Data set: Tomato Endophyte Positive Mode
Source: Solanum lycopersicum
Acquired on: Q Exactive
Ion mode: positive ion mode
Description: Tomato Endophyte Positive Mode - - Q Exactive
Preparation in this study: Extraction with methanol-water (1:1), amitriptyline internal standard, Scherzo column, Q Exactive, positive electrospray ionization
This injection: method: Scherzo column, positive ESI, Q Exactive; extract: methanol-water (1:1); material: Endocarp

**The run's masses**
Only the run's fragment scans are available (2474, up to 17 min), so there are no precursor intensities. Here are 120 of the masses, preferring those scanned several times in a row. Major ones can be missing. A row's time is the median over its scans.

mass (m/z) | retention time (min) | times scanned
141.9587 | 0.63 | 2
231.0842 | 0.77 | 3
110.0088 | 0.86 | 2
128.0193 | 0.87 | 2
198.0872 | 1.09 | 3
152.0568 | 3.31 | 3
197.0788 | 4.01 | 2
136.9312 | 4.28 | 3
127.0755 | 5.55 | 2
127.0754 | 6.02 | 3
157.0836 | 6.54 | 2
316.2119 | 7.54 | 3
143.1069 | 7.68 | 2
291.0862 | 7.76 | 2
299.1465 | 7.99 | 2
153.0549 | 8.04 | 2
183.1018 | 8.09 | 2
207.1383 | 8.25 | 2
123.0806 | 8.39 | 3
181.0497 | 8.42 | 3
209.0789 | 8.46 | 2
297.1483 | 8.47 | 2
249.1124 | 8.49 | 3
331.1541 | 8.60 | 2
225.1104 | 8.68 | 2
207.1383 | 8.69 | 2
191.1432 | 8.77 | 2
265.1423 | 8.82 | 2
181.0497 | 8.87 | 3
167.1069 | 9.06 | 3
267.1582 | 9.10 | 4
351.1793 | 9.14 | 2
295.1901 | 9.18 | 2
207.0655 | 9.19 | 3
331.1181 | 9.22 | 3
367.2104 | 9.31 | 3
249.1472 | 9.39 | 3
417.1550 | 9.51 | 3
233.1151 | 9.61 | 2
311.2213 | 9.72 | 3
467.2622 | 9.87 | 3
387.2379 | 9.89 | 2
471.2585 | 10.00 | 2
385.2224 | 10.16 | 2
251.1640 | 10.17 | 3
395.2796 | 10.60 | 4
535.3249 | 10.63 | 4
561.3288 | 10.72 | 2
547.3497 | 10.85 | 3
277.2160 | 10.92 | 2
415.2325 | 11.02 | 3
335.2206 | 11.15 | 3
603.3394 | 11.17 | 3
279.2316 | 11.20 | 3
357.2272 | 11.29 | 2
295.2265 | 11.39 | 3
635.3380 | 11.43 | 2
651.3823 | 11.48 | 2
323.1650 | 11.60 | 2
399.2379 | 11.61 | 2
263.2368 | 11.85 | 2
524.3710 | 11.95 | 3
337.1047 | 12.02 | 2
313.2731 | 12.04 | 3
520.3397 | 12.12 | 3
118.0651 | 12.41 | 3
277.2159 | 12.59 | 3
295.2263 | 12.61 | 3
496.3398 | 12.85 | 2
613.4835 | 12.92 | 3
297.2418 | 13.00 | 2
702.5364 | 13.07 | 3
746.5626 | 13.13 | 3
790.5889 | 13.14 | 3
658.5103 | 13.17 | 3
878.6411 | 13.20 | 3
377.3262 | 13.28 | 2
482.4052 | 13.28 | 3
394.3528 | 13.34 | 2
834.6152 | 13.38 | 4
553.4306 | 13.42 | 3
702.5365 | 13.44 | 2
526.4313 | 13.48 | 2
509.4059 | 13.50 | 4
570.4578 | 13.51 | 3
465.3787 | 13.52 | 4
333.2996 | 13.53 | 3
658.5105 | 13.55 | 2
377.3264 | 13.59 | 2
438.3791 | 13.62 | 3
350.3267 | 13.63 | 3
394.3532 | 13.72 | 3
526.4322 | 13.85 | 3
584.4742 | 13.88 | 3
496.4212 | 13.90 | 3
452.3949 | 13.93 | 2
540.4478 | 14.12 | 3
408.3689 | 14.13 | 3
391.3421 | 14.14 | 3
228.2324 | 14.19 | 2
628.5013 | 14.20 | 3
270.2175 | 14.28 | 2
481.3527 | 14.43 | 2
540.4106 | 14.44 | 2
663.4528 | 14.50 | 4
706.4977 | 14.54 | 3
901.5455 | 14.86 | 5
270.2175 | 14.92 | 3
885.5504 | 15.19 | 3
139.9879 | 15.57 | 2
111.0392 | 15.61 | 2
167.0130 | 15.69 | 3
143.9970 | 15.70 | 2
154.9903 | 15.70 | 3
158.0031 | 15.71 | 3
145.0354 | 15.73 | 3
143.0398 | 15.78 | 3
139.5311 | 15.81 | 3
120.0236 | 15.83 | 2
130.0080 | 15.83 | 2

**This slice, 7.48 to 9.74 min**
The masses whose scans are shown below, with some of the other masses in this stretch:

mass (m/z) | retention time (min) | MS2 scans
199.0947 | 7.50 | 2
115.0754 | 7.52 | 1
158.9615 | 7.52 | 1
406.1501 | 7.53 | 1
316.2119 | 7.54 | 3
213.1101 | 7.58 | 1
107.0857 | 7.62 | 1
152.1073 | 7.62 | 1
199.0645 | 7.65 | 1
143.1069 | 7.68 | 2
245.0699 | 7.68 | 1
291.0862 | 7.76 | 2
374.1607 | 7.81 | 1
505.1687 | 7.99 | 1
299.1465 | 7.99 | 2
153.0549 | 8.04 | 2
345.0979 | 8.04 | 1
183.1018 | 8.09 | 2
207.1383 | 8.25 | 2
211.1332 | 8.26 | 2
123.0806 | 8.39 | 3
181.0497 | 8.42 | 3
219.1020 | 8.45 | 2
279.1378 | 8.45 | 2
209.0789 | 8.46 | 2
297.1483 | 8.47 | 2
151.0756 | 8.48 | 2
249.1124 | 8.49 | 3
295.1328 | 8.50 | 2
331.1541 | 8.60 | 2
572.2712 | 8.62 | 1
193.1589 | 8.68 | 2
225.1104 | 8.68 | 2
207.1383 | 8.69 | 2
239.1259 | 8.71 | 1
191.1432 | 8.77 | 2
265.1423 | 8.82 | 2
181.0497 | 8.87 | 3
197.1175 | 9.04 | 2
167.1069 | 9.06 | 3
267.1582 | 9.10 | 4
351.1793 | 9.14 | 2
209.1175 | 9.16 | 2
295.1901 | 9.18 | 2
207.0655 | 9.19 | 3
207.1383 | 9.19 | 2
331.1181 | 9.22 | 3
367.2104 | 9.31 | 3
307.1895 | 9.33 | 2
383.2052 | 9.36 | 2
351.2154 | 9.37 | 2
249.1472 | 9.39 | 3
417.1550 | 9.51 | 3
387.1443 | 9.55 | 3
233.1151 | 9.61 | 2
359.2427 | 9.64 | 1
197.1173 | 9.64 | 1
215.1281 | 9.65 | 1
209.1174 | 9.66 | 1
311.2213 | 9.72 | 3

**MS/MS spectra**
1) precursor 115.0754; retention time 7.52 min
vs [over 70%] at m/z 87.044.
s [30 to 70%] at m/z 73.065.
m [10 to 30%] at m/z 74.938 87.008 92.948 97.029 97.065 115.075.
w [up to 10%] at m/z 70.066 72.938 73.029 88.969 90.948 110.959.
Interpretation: C6H11O2+; most likely C6H10O2 as [M+H]+. No structure assigned.
Annotated peaks:
  115.075 = C6H11O2+ (precursor)
  97.065 = C6H9O+ (loss of H2O)
  87.044 = C4H7O2+ (loss of C2H4)
  73.065 = C4H9O+ (loss of C2H2O)
Possible structures for C6H10O2 [M+H]+ (probability):
  Ethyl crotonate, CC=CC(=O)OCC (0.31)
  Ethyl methacrylate, C=C(C)C(=O)OCC (0.03)
  other (0.66)

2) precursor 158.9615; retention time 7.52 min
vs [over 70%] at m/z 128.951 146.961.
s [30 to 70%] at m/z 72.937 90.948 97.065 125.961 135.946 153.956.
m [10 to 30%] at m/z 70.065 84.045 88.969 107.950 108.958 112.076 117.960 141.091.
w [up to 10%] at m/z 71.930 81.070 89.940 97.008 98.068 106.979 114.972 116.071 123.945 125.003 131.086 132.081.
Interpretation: Likely salt cluster ion.

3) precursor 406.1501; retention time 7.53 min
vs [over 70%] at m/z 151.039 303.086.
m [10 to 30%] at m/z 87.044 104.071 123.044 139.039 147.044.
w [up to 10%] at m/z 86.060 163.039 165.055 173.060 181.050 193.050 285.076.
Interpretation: C20H24NO8+; most likely C20H23NO8 as [M+H]+. No structure assigned.
Annotated peaks:
  303.086 = C16H15O6+
  285.076 = C16H13O5+
  193.050 = C10H9O4+
  181.050 = C9H9O4+
  165.055 = C9H9O3+
  163.039 = C9H7O3+
  151.039 = C8H7O3+
  147.044 = C9H7O2+
  139.039 = C7H7O3+
  123.044 = C7H7O2+
  104.071 = C4H10NO2+
  87.044 = C4H7O2+
Possible structures for C20H23NO8 [M+H]+ (probability):
  O=C(O)CCCNCc1c(O)cc(O)c2c1OC(c1ccc(O)c(O)c1)C(O)C2 (in silico) (0.20)
  other (0.80)

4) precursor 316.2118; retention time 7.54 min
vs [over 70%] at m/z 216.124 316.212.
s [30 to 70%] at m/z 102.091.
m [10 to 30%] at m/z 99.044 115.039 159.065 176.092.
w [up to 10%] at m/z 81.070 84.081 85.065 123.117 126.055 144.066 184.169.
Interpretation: [M+H]+ of C16H29NO5; best candidate, uncertain: COC(=O)CCC(=O)OCCN1C(C)(C)CC(O)CC1(C)C.
Annotated peaks:
  316.212 = C16H30NO5+ (precursor)
  216.124 = C10H18NO4+
  176.092 = C7H14NO4+
  159.065 = C7H11O4+
  123.117 = C9H15+
  115.039 = C5H7O3+
  102.091 = C5H12NO+
  99.044 = C5H7O2+
  85.065 = C5H9O+
  84.081 = C5H10N+
  81.070 = C6H9+
Possible structures for C16H29NO5 [M+H]+ (probability):
  COC(=O)CCC(=O)OCCN1C(C)(C)CC(O)CC1(C)C (0.65)
  C=C(CC(=O)OC)OOCCN1C(C)(C)CC(O)CC1(C)C (0.06)
  COC(=O)CCC(=O)OCCN1C(C)(C)CCC(O)C1(C)C (0.03)
  other (0.26)

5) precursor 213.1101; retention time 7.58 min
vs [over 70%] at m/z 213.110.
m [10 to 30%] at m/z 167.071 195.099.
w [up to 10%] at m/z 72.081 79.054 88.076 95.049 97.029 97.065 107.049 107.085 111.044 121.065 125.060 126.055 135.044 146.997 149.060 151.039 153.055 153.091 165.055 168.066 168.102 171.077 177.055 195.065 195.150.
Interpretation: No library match. No confident formula. Neutral losses: H2O to 195.099. Low-mass fragments fit 171.077 C7H11N2O3+, 168.066 C8H10NO3+, 153.055 C8H9O3+, 107.085 C8H11+, 88.076 C4H10NO+, 72.081 C4H10N+.

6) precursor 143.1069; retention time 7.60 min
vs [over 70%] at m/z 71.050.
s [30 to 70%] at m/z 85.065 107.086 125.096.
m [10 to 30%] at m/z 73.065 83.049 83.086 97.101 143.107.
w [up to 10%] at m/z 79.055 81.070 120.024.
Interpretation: C8H15O2+; most likely C8H14O2 as [M+H]+. No structure assigned.
Annotated peaks:
  143.107 = C8H15O2+ (precursor)
  125.096 = C8H13O+ (loss of H2O)
  107.086 = C8H11+ (loss of 2 H2O)
  97.101 = C7H13+ (loss of CH2O2)
  85.065 = C5H9O+ (loss of C3H6O)
  83.086 = C6H11+ (loss of C2H4O2)
  83.049 = C5H7O+ (loss of C3H8O)
  81.070 = C6H9+ (loss of C2H6O2)
  79.055 = C6H7+
  73.065 = C4H9O+ (loss of C4H6O)
  71.050 = C4H7O+ (loss of C4H8O)

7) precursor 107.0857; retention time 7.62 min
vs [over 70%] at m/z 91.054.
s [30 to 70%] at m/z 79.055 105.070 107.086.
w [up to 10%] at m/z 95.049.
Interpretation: The ion is C8H11+.
Annotated peaks:
  107.086 = C8H11+ (precursor)
  91.054 = C7H7+ (loss of CH4)
  79.055 = C6H7+ (loss of C2H4)

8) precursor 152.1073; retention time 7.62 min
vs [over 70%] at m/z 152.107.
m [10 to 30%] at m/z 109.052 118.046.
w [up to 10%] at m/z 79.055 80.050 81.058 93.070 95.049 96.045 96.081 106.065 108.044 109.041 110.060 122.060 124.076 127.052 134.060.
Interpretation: C9H14NO+; most likely C9H13NO as [M+H]+. No structure assigned.
Annotated peaks:
  152.107 = C9H14NO+ (precursor)
  124.076 = C7H10NO+ (loss of C2H4)
  122.060 = C7H8NO+ (loss of C2H6)
  110.060 = C6H8NO+ (loss of C3H6)
  109.052 = C6H7NO+•
  108.044 = C6H6NO+ (loss of C3H8)
  106.065 = C7H8N+ (loss of C2H6O)
  96.045 = C5H6NO+ (loss of C4H8)
  95.049 = C6H7O+ (loss of C3H7N)
  80.050 = C5H6N+ (loss of C4H8O)
  79.055 = C6H7+ (loss of C3H7NO)

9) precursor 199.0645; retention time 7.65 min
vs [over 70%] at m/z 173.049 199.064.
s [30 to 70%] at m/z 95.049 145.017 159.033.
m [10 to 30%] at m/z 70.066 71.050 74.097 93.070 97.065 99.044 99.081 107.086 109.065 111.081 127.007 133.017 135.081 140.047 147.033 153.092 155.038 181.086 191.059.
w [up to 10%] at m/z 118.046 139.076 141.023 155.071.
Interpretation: Likely calcium adduct ion: CaC8H15O3+.

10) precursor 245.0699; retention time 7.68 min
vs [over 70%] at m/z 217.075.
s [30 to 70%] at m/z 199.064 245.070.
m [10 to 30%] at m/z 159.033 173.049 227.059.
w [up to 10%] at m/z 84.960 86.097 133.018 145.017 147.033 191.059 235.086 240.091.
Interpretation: Likely metal adduct ion.

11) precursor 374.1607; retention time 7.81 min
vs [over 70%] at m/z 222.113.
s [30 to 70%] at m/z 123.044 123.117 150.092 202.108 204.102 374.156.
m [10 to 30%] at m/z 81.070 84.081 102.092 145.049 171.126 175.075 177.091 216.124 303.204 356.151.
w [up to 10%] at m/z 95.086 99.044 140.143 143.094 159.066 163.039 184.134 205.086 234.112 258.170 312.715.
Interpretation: C20H24NO6+; most likely C20H23NO6 as [M+H]+. No structure assigned.
Annotated peaks:
  374.156 = C20H24NO6+ (precursor)
  356.151 = C20H22NO5+ (loss of H2O)
  234.112 = C13H16NO3+
  222.113 = C12H16NO3+
  216.124 = C10H18NO4+
  205.086 = C12H13O3+
  204.102 = C12H14NO2+
  202.108 = C9H16NO4+
  184.134 = C10H18NO2+
  177.091 = C11H13O2+
  175.075 = C11H11O2+
  163.039 = C9H7O3+
  159.066 = C7H11O4+
  150.092 = C9H12NO+
  145.049 = C6H9O4+
  140.143 = C9H18N+
  123.117 = C9H15+
  123.044 = C7H7O2+
  102.092 = C5H12NO+
  99.044 = C5H7O2+
  95.086 = C7H11+
  84.081 = C5H10N+
  81.070 = C6H9+
Possible structures for C20H23NO6 [M+H]+ (probability):
  Oc1ccc(C2Oc3cc(O)c(C4CCCCN4)c(O)c3CC2O)cc1O (in silico) (0.08)
  Oc1ccc(C2Oc3c(c(O)cc(O)c3C3CCCCN3)CC2O)cc1O (in silico) (0.04)
  other (0.88)

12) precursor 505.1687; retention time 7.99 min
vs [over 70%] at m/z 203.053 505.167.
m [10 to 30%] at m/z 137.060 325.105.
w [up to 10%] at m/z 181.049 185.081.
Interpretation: [M+Na]+ of C23H30O11; a weak lead is Hovetrichoside A, COc1cc(C(CO)C(OC2OC(CO)C(O)C(O)C2O)c2ccc(O)c(OC)c2)ccc1O or something close to it. Likely class: Stilbenes.
Annotated peaks:
  505.167 = C23H30NaO11+ (precursor)
  325.105 = C17H18NaO5+
  203.053 = C6H12NaO6+
  185.081 = C9H13O4+
  181.049 = C9H9O4+
  137.060 = C8H9O2+

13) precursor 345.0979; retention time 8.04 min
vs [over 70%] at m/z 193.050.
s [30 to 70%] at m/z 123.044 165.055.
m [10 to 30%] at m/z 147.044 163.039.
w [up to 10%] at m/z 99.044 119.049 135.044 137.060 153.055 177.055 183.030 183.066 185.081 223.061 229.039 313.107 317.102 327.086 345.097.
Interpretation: C18H17O7+; most likely C18H16O7 as [M+H]+. No structure assigned.
Annotated peaks:
  345.097 = C18H17O7+ (precursor)
  327.086 = C18H15O6+ (loss of H2O)
  317.102 = C17H17O6+ (loss of CO)
  223.061 = C11H11O5+
  193.050 = C10H9O4+
  177.055 = C10H9O3+
  165.055 = C9H9O3+
  163.039 = C9H7O3+
  153.055 = C8H9O3+
  147.044 = C9H7O2+
  135.044 = C8H7O2+
  123.044 = C7H7O2+
  119.049 = C8H7O+

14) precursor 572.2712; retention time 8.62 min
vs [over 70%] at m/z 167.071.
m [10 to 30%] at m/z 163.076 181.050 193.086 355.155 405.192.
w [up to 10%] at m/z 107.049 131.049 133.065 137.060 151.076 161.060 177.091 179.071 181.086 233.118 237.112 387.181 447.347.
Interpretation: [M+NH4]+ of C27H38O12; a weak lead is Ssioriside, COc1cc(CC(CO)C(COC2OCC(O)C(O)C2O)Cc2cc(OC)c(O)c(OC)c2)cc(OC)c1O or something close to it.
Annotated peaks:
  405.192 = C22H29O7+
  193.086 = C11H13O3+
  181.086 = C10H13O3+
  181.050 = C9H9O4+
  167.071 = C9H11O3+
  163.076 = C10H11O2+
  161.060 = C10H9O2+
  133.065 = C9H9O+
  131.049 = C9H7O+

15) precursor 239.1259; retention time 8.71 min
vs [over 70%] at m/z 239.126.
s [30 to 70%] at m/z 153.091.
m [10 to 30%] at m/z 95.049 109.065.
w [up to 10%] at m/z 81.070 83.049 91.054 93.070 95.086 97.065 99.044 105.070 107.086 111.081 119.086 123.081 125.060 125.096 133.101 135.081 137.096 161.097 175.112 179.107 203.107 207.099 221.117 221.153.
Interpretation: Tentative composition C11H20NaO4+. This spectrum alone may not be enough to confirm it.
Annotated peaks:
  239.126 = C11H20NaO4+ (precursor)
  207.099 = C10H16NaO3+ (loss of CH4O)
  179.107 = C11H15O2+
  161.097 = C11H13O+
  153.091 = C9H13O2+
  137.096 = C9H13O+
  135.081 = C9H11O+
  133.101 = C10H13+
  125.096 = C8H13O+
  125.060 = C7H9O2+
  123.081 = C8H11O+
  119.086 = C9H11+
  111.081 = C7H11O+
  109.065 = C7H9O+
  107.086 = C8H11+
  105.070 = C8H9+
  99.044 = C5H7O2+
  97.065 = C6H9O+
  95.086 = C7H11+
  95.049 = C6H7O+
  93.070 = C7H9+
  91.054 = C7H7+
  83.049 = C5H7O+
  81.070 = C6H9+

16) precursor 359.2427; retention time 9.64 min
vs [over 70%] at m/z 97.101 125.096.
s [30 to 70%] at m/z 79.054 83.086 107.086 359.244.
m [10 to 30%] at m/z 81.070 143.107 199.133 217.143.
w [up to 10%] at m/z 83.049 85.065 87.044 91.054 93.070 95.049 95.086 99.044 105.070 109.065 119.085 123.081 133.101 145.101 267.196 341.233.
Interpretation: Formula only (level 4): C19H34O6, [M+H]+.
Annotated peaks:
  359.244 = C19H35O6+ (precursor)
  341.233 = C19H33O5+ (loss of H2O)
  267.196 = C16H27O3+ (loss of C3H8O3)
  217.143 = C11H21O4+
  199.133 = C11H19O3+
  143.107 = C8H15O2+
  125.096 = C8H13O+
  107.086 = C8H11+
  105.070 = C8H9+
  97.101 = C7H13+
  95.086 = C7H11+
  93.070 = C7H9+
  83.086 = C6H11+
  83.049 = C5H7O+
  81.070 = C6H9+
  79.054 = C6H7+

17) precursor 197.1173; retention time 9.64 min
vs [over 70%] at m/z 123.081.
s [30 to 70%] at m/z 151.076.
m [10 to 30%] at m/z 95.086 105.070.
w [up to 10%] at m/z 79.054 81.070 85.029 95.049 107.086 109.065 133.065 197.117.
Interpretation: The ion is C11H17O3+.
Annotated peaks:
  197.117 = C11H17O3+ (precursor)
  151.076 = C9H11O2+ (loss of C2H6O)
  123.081 = C8H11O+ (loss of C3H6O2)
  109.065 = C7H9O+ (loss of C4H8O2)
  105.070 = C8H9+ (loss of C3H8O3)
  95.086 = C7H11+
  85.029 = C4H5O2+
  81.070 = C6H9+
  79.054 = C6H7+

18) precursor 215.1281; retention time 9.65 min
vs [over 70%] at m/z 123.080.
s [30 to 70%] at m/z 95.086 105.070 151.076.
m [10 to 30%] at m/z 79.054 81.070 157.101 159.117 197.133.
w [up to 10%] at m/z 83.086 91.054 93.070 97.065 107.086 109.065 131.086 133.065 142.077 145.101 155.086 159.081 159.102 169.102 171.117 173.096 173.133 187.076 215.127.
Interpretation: C11H19O4+; most likely C11H18O4 as [M+H]+. No structure assigned.
Annotated peaks:
  215.127 = C11H19O4+ (precursor)
  159.102 = C8H15O3+ (loss of C3H4O)
  151.076 = C9H11O2+
  133.065 = C9H9O+
  131.086 = C10H11+
  123.080 = C8H11O+ (loss of C3H8O3)
  109.065 = C7H9O+
  107.086 = C8H11+
  105.070 = C8H9+
  97.065 = C6H9O+
  95.086 = C7H11+
  93.070 = C7H9+
  91.054 = C7H7+
  83.086 = C6H11+
  81.070 = C6H9+
  79.054 = C6H7+

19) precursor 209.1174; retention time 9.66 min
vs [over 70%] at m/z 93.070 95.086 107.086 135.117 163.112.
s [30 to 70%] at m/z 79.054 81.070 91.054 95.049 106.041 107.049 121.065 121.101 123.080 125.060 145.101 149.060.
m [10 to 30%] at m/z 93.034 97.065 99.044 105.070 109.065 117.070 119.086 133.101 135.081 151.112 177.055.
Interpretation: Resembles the [M+H]+ spectrum of Dihydroactinidiolide (CC1(C)CCCC2(C)OC(=O)C=C12, m/z 181.1223); the precursor differs by +CO. (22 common, 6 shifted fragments) So [M+H]+ of C12H16O3. The formula is firmer than the structure.
Annotated peaks:
  163.112 = C11H15O+ (loss of CH2O2)
  149.060 = C9H9O2+ (loss of C3H8O)
  145.101 = C11H13+ (loss of CH2O2 + H2O)
  135.117 = C10H15+ (loss of C2H2O3)
  135.081 = C9H11O+ (loss of C3H6O2)
  125.060 = C7H9O2+ (loss of C5H8O)
  123.080 = C8H11O+ (loss of C4H6O2)
  121.101 = C9H13+ (loss of C3H4O3)
  121.065 = C8H9O+ (loss of C4H8O2)
  119.086 = C9H11+ (loss of C3H6O3)
  117.070 = C9H9+ (loss of C3H8O3)
  109.065 = C7H9O+
  107.086 = C8H11+
  107.049 = C7H7O+
  105.070 = C8H9+
  97.065 = C6H9O+
  95.086 = C7H11+
  95.049 = C6H7O+
  93.070 = C7H9+
  93.034 = C6H5O+
  91.054 = C7H7+
  81.070 = C6H9+
  79.054 = C6H7+

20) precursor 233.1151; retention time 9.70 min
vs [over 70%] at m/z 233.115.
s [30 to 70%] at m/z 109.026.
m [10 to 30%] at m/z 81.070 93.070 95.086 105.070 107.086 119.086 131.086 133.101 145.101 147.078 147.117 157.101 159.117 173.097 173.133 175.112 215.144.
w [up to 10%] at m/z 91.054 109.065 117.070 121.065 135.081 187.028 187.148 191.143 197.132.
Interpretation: The ion is C12H18NaO3+.
Annotated peaks:
  233.115 = C12H18NaO3+ (precursor)
  175.112 = C12H15O+
  173.097 = C12H13O+
  159.117 = C12H15+
  157.101 = C12H13+
  147.117 = C11H15+ (loss of CH3NaO3)
  147.078 = C8H12NaO+ (loss of C4H6O2)
  145.101 = C11H13+
  135.081 = C9H11O+ (loss of C3H7NaO2)
  133.101 = C10H13+
  131.086 = C10H11+
  121.065 = C8H9O+
  119.086 = C9H11+
  117.070 = C9H9+
  109.065 = C7H9O+
  109.026 = C4H6NaO2+
  107.086 = C8H11+
  105.070 = C8H9+
  95.086 = C7H11+
  93.070 = C7H9+
  91.054 = C7H7+
  81.070 = C6H9+

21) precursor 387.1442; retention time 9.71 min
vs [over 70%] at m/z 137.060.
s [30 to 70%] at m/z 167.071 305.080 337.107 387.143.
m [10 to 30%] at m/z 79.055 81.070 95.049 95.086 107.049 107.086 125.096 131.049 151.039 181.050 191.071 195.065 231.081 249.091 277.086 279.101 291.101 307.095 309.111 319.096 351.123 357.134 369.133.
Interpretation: The ion is C21H23O7+.
Annotated peaks:
  387.143 = C21H23O7+ (precursor)
  369.133 = C21H21O6+ (loss of H2O)
  357.134 = C20H21O6+ (loss of CH2O)
  351.123 = C21H19O5+ (loss of 2 H2O)
  337.107 = C20H17O5+
  319.096 = C20H15O4+
  309.111 = C19H17O4+ (loss of C2H6O3)
  305.080 = C19H13O4+
  291.101 = C19H15O3+
  279.101 = C18H15O3+
  277.086 = C18H13O3+
  249.091 = C17H13O2+
  195.065 = C10H11O4+
  191.071 = C11H11O3+
  181.050 = C9H9O4+
  167.071 = C9H11O3+
  151.039 = C8H7O3+
  137.060 = C8H9O2+
  131.049 = C9H7O+
  125.096 = C8H13O+
  107.086 = C8H11+
  107.049 = C7H7O+
  95.086 = C7H11+
  95.049 = C6H7O+
  81.070 = C6H9+
  79.055 = C6H7+

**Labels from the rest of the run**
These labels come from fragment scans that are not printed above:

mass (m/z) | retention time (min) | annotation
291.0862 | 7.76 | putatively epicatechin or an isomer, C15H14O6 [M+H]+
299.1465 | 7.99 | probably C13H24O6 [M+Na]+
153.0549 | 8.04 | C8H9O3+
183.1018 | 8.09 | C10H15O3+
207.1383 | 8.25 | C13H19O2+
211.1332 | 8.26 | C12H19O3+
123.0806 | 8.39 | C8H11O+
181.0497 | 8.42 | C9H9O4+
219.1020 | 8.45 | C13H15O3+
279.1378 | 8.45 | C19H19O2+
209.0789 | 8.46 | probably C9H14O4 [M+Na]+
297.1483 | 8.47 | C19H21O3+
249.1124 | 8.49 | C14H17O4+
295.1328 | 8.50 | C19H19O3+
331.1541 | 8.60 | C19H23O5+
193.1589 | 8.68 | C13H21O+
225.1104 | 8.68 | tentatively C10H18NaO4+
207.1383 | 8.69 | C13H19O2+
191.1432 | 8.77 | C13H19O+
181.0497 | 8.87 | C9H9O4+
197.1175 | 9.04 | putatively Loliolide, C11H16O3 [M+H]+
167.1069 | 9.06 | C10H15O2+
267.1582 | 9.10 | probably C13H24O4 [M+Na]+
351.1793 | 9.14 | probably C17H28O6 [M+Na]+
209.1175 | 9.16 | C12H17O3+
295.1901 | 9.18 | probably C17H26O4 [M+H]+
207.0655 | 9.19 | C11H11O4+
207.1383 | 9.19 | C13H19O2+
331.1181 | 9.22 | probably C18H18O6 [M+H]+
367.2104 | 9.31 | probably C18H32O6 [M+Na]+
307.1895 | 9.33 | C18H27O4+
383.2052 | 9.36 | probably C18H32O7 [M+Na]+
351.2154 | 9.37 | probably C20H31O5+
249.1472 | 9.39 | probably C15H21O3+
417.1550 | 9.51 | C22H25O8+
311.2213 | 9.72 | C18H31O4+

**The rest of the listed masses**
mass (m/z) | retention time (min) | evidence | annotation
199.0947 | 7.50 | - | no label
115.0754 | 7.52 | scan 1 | probably C6H10O2 [M+H]+
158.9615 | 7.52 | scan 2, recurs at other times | probably a salt cluster ion (perhaps background, or a peak's tail)
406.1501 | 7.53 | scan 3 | probably C20H23NO8 [M+H]+
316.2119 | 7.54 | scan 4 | tentatively COC(=O)CCC(=O)OCCN1C(C)(C)CC(O)CC1(C)C, C16H29NO5 [M+H]+, usually a lab contaminant
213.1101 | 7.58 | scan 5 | no label
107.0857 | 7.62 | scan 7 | C8H11+
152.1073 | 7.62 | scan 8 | probably C9H13NO [M+H]+
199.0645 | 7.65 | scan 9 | probably a calcium adduct ion
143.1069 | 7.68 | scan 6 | probably C8H14O2 [M+H]+
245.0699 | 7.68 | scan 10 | probably a metal adduct ion
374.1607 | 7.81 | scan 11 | probably C20H23NO6 [M+H]+
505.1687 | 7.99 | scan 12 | tentatively Hovetrichoside A or an isomer, C23H30O11 [M+Na]+
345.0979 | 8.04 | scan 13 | probably C18H16O7 [M+H]+
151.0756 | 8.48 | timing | probably [M+H-2H2O]+ of the molecule that gives 209.0789 (C9H14O4)
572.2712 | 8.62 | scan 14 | tentatively Ssioriside or an isomer, C27H38O12 [M+NH4]+
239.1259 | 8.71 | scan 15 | tentatively C11H20NaO4+
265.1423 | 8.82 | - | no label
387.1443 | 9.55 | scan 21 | C21H23O7+
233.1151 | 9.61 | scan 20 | C12H18NaO3+
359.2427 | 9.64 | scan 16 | probably C19H34O6 [M+H]+
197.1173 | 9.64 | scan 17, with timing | probably [M+H-H2O]+ of the molecule that gives 215.1281 (C11H18O4)
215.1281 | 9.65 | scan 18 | probably C11H18O4 [M+H]+
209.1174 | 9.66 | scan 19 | probably C12H16O3 [M+H]+

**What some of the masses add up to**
- At 8.46 min, 2 masses probably come from one molecule, C9H14O4: 209.0789 [M+Na]+ and 151.0756 [M+H-2H2O]+.
- At 9.65 min, 2 masses probably come from one molecule, C11H18O4: 215.1281 [M+H]+ and 197.1173 [M+H-H2O]+.